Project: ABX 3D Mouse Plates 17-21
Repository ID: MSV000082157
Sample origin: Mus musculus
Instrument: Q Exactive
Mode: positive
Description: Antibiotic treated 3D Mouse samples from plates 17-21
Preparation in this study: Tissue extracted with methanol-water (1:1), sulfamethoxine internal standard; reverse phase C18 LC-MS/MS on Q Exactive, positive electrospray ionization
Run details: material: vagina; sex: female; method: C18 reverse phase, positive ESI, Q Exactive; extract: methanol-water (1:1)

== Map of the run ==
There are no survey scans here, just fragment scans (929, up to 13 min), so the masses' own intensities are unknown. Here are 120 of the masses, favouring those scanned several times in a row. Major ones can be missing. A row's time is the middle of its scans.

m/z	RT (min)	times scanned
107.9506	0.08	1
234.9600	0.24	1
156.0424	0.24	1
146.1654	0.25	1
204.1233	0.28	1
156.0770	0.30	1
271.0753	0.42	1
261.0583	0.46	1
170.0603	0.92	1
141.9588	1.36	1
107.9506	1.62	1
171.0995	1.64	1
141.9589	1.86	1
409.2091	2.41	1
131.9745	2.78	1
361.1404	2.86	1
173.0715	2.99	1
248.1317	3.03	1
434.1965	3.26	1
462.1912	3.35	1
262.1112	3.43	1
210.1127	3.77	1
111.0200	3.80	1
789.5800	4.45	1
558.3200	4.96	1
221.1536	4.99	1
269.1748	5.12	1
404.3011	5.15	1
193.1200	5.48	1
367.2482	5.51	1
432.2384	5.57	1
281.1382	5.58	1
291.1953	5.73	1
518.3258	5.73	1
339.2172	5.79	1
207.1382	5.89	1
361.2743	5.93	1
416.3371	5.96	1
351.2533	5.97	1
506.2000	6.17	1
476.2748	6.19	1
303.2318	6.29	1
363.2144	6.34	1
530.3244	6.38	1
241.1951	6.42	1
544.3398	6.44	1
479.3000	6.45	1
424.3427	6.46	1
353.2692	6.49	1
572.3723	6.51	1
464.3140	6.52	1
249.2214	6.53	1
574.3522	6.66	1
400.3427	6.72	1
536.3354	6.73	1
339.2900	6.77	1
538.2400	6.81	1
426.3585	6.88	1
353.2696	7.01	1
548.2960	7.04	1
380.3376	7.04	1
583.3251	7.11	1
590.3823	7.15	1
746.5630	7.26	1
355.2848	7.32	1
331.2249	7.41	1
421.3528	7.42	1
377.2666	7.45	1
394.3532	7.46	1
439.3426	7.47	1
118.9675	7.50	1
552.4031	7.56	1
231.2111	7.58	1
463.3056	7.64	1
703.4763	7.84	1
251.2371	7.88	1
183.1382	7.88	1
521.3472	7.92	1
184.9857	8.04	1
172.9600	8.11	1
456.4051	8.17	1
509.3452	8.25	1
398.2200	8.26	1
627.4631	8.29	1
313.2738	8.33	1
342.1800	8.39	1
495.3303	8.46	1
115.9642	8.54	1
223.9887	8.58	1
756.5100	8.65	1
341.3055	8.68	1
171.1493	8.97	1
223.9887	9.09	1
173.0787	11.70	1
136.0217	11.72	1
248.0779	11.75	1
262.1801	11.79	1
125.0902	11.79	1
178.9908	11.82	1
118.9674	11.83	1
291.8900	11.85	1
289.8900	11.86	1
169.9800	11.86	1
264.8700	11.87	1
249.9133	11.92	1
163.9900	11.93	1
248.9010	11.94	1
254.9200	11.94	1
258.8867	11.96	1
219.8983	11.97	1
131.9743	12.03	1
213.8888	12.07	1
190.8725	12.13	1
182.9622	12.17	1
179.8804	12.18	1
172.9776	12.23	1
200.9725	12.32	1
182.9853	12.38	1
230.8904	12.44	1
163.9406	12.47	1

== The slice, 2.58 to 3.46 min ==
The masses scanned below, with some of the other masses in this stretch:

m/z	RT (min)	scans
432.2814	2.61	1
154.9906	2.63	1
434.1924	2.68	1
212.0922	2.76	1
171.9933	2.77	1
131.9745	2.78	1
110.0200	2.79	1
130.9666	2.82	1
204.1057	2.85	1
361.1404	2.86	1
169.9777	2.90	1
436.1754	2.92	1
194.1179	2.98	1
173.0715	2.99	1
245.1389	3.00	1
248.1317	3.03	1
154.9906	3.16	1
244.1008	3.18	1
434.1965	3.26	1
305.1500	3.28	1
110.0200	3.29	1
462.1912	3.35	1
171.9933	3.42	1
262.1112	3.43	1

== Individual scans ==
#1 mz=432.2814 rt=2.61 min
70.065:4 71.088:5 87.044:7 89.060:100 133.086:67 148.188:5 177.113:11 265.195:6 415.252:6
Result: Likely Nonaethylene glycol, OCCOCCOCCOCCOCCOCCOCCOCCOCCO (C18H38O10, [M+NH4]+). Class: Organooxygen compounds.
Assigned peaks:
- 177.113 C8H17O4+ from *CCOCCOCCOCCO
- 133.086 C6H13O3+ from *CCOCCOCCO
- 89.060 C4H9O2+ from *CCOCCO
- 87.044 C4H7O2+
Chance of each structure for C18H38O10 [M+NH4]+:
- Nonaethylene glycol, OCCOCCOCCOCCOCCOCCOCCOCCOCCO (86%)
- none of these (14%)

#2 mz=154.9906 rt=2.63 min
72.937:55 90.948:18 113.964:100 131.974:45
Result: Reads as inorganic or metal-containing ion.

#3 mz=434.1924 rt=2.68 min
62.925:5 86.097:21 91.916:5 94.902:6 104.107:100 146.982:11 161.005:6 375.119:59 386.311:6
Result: Ion C17H34NNaO8P+, likely [M+Na]+ of C17H34NO8P; structure open. Class: Glycerophospholipids.
Assigned peaks:
- 375.119 C14H25NaO8P+
- 146.982 C2H5NaO4P+
- 104.107 C5H14NO+
- 86.097 C5H12N+

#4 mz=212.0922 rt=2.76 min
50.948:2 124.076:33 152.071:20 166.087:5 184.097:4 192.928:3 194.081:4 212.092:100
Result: Ion C10H14NO4+, likely [M+H]+ of C10H13NO4; structure open.
Assigned peaks:
- 212.092 C10H14NO4+ (precursor)
- 194.081 C10H12NO3+
- 184.097 C9H14NO3+
- 166.087 C9H12NO2+
- 152.071 C8H10NO2+
- 124.076 C7H10NO+

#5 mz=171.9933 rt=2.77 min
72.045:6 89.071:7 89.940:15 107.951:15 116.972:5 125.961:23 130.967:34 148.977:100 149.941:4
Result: Reads as inorganic or metal-containing ion.

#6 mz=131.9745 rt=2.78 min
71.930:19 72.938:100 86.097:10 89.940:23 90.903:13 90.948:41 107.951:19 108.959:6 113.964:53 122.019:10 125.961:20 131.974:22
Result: Reads as inorganic or metal-containing ion.

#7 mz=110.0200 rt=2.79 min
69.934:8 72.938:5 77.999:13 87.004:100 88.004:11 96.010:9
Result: Reads as inorganic or metal-containing ion. A better scan would help confirm this.

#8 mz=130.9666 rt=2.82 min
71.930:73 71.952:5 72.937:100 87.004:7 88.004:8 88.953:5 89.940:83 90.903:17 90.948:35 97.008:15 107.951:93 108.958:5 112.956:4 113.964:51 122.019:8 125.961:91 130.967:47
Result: Likely iron adduct ion: FeC2H5NO2+.

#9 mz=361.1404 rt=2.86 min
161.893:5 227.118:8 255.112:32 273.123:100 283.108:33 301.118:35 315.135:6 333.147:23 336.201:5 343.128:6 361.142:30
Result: Ion C18H21N2O6+, likely [M+H]+ of C18H20N2O6; structure open.
Assigned peaks:
- 361.142 C18H21N2O6+ (precursor)
- 343.128 C18H19N2O5+
- 315.135 C17H19N2O4+
- 301.118 C16H17N2O4+
- 283.108 C16H15N2O3+
- 273.123 C15H17N2O3+
- 227.118 C14H15N2O+
Chance of each structure for C18H20N2O6 [M+H]+:
- CC1=C(CCC(=O)O)C(=Cc2[nH]c(C=O)c(C)c2CCC(=O)O)NC1=O (in silico) (9%)
- Cc1c(-c2[nH]c(C=O)c(CCC(=O)O)c2C)[nH]c(C=O)c1CCC(=O)O (in silico) (3%)
- Cc1c(C=O)[nH]c(-c2[nH]c(C=O)c(C)c2CCC(=O)O)c1CCC(=O)O (in silico) (3%)
- none of these (85%)

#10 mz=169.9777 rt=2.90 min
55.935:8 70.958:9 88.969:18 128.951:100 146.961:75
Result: Reads as inorganic or metal-containing ion.

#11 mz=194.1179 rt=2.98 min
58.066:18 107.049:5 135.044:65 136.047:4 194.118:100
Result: Tentatively (4-carboxyphenyl)methyl-trimethylazanium, C[N+](C)(C)Cc1ccc(C(=O)O)cc1 (C11H16NO2, [M]+).
Assigned peaks:
- 194.118 C11H16NO2+ (precursor)
- 135.044 C8H7O2+
- 107.049 C7H7O+
- 58.066 C3H8N+
Chance of each structure for C11H16NO2 [M]+:
- (4-carboxyphenyl)methyl-trimethylazanium, C[N+](C)(C)Cc1ccc(C(=O)O)cc1 (58%)
- (3-carboxyphenyl)methyl-trimethylazanium, C[N+](C)(C)Cc1cccc(C(=O)O)c1 (6%)
- none of these (36%)

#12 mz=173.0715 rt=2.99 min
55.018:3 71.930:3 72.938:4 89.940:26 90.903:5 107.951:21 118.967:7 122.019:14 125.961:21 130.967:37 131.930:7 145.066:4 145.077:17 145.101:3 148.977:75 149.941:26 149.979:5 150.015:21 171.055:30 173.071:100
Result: Ion formula probably C10H9N2O+. A better scan would help confirm this. Some main peaks are unassigned, so the spectrum may be mixed.

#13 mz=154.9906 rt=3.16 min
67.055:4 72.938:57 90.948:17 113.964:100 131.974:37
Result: Reads as inorganic or metal-containing ion.

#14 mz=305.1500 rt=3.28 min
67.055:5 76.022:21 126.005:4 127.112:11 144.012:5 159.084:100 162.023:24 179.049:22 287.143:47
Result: Ion formula probably C16H21N2O4+. This ion alone may not settle the call. Some main peaks are unassigned, so the spectrum may be mixed.

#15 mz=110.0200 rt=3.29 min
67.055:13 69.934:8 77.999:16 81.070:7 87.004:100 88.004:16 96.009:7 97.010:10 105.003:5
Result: Formula: undetermined. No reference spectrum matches.

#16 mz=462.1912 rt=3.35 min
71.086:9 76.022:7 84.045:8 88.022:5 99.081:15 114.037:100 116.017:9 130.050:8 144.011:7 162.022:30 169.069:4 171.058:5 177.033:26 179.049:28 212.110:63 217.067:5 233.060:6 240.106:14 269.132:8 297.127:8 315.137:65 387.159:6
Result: Ion formula probably C19H32N3O8S+.
Assigned peaks:
- 387.159 C17H27N2O6S+
- 315.137 C14H23N2O4S+
- 297.127 C14H21N2O3S+
- 269.132 C13H21N2O2S+
- 240.106 C12H18NO2S+
- 217.067 C4H13N2O8+
- 212.110 C11H18NOS+
- 171.058 C7H11N2OS+
- 169.069 C9H13OS+
- 162.022 C5H8NO3S+
- 144.011 C5H6NO2S+
- 130.050 C5H8NO3+
- 116.017 C4H6NOS+
- 114.037 C5H8NS+
- 99.081 C6H11O+
- 88.022 C3H6NS+
- 84.045 C4H6NO+
- 76.022 C2H6NS+
- 71.086 C5H11+

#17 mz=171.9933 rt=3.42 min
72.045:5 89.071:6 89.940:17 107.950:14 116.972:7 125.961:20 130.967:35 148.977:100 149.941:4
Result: Reads as inorganic or metal-containing ion.

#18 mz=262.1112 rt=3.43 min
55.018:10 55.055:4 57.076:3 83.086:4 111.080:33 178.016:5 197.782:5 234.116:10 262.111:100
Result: Mass differences fit CO to 234.116. Tentative formulas, best first: C11H20NO4S+ 0.55. Under C11H20NO4S+: fragment formulas: 234.116 C10H20NO3S+, 111.080 C7H11O+, 83.086 C6H11+, 55.055 C4H7+, 55.018 C3H3O+. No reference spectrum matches.

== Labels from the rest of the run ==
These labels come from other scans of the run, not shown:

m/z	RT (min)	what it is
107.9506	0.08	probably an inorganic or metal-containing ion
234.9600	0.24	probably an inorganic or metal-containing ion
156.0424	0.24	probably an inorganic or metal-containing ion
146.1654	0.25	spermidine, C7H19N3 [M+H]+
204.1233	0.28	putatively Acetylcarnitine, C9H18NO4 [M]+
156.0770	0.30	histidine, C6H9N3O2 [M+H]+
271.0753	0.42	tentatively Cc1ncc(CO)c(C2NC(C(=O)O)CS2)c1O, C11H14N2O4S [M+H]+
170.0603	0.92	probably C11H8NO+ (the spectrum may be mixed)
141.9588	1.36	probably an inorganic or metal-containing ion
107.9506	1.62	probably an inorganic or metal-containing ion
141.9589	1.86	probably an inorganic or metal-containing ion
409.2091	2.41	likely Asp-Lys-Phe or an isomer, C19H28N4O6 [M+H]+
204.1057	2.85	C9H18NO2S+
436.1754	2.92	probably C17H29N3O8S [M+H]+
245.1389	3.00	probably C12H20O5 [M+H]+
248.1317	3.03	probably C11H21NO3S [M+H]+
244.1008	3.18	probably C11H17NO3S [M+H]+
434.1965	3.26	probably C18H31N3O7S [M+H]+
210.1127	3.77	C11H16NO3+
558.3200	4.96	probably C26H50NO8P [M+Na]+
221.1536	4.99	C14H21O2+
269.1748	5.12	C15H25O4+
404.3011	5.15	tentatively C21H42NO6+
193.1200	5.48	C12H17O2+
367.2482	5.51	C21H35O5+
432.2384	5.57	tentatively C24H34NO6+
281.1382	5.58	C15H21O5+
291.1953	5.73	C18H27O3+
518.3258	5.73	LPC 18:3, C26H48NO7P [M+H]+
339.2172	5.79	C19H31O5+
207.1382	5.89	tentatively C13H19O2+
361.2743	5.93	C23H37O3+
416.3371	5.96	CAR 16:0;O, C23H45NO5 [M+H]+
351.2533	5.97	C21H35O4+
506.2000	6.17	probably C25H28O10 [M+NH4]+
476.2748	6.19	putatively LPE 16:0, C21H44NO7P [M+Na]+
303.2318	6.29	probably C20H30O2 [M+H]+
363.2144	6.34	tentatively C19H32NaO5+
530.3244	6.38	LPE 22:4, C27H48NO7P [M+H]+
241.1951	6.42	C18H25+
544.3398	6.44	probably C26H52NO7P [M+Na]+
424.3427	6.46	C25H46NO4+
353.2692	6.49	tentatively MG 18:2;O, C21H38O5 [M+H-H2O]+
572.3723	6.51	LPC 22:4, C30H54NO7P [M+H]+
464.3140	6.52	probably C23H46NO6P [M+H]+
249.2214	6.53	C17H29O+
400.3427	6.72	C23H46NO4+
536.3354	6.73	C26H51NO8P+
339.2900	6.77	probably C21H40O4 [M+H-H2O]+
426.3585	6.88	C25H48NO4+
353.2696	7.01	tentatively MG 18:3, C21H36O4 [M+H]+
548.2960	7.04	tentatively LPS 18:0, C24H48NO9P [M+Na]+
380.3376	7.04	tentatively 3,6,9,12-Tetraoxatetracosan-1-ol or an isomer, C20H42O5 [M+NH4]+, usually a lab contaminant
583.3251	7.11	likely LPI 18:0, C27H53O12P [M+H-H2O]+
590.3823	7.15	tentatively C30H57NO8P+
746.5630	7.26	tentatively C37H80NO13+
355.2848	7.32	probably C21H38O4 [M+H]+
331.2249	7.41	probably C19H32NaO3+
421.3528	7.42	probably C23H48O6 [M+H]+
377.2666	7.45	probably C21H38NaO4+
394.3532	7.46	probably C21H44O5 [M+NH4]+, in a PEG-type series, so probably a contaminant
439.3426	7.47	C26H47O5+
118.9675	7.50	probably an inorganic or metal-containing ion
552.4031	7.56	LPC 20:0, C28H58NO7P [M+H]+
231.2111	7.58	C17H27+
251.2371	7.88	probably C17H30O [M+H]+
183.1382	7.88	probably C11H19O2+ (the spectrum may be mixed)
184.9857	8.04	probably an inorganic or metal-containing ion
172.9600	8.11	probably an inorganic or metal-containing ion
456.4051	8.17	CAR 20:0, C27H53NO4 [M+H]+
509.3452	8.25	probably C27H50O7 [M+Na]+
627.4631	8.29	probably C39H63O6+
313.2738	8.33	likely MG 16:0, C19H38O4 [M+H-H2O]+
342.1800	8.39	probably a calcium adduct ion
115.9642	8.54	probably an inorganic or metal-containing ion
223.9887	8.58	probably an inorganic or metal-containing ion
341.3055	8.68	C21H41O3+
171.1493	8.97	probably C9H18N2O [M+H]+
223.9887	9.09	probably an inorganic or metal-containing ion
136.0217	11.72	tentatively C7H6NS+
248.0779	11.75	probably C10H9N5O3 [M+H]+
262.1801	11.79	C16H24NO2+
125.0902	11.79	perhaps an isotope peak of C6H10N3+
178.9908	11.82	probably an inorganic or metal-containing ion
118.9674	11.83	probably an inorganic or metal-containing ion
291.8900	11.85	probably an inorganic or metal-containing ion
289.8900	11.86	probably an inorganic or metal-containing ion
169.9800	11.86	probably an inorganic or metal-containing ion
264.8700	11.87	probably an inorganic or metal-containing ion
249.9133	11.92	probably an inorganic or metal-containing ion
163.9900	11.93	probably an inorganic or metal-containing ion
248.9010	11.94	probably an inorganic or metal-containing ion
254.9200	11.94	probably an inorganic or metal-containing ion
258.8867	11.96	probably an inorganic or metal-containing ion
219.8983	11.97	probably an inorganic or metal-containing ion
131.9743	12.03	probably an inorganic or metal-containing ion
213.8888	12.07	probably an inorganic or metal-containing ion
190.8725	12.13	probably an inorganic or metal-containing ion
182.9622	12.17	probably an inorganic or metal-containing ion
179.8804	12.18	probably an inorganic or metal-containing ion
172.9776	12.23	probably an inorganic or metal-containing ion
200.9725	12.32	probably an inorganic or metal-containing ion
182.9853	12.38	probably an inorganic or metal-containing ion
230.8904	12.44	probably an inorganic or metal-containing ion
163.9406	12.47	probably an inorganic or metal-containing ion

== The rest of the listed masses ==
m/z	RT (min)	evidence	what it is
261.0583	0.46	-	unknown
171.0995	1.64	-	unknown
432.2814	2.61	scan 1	likely Nonaethylene glycol, C18H38O10 [M+NH4]+, usually a lab contaminant
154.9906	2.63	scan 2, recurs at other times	probably an inorganic or metal-containing ion (perhaps background, or a peak's tail)
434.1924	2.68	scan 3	probably C17H34NO8P [M+Na]+
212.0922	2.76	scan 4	probably C10H13NO4 [M+H]+
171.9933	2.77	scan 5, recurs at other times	probably an inorganic or metal-containing ion (perhaps background, or a peak's tail)
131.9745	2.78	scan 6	probably an inorganic or metal-containing ion
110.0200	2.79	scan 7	probably an inorganic or metal-containing ion
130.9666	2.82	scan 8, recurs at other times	probably an iron adduct ion (perhaps background, or a peak's tail)
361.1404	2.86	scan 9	probably C18H20N2O6 [M+H]+
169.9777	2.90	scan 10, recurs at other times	probably an inorganic or metal-containing ion (perhaps background, or a peak's tail)
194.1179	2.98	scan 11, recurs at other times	tentatively (4-carboxyphenyl)methyl-trimethylazanium, C11H16NO2 [M]+, usually a lab contaminant (perhaps background, or a peak's tail)
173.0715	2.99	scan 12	tentatively C10H9N2O+ (the spectrum may be mixed)
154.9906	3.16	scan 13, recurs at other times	probably an inorganic or metal-containing ion (perhaps background, or a peak's tail)
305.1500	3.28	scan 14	tentatively C16H21N2O4+ (the spectrum may be mixed)
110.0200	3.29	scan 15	unknown
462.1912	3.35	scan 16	tentatively C19H32N3O8S+
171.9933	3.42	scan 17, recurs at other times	probably an inorganic or metal-containing ion (perhaps background, or a peak's tail)
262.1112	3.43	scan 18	unknown
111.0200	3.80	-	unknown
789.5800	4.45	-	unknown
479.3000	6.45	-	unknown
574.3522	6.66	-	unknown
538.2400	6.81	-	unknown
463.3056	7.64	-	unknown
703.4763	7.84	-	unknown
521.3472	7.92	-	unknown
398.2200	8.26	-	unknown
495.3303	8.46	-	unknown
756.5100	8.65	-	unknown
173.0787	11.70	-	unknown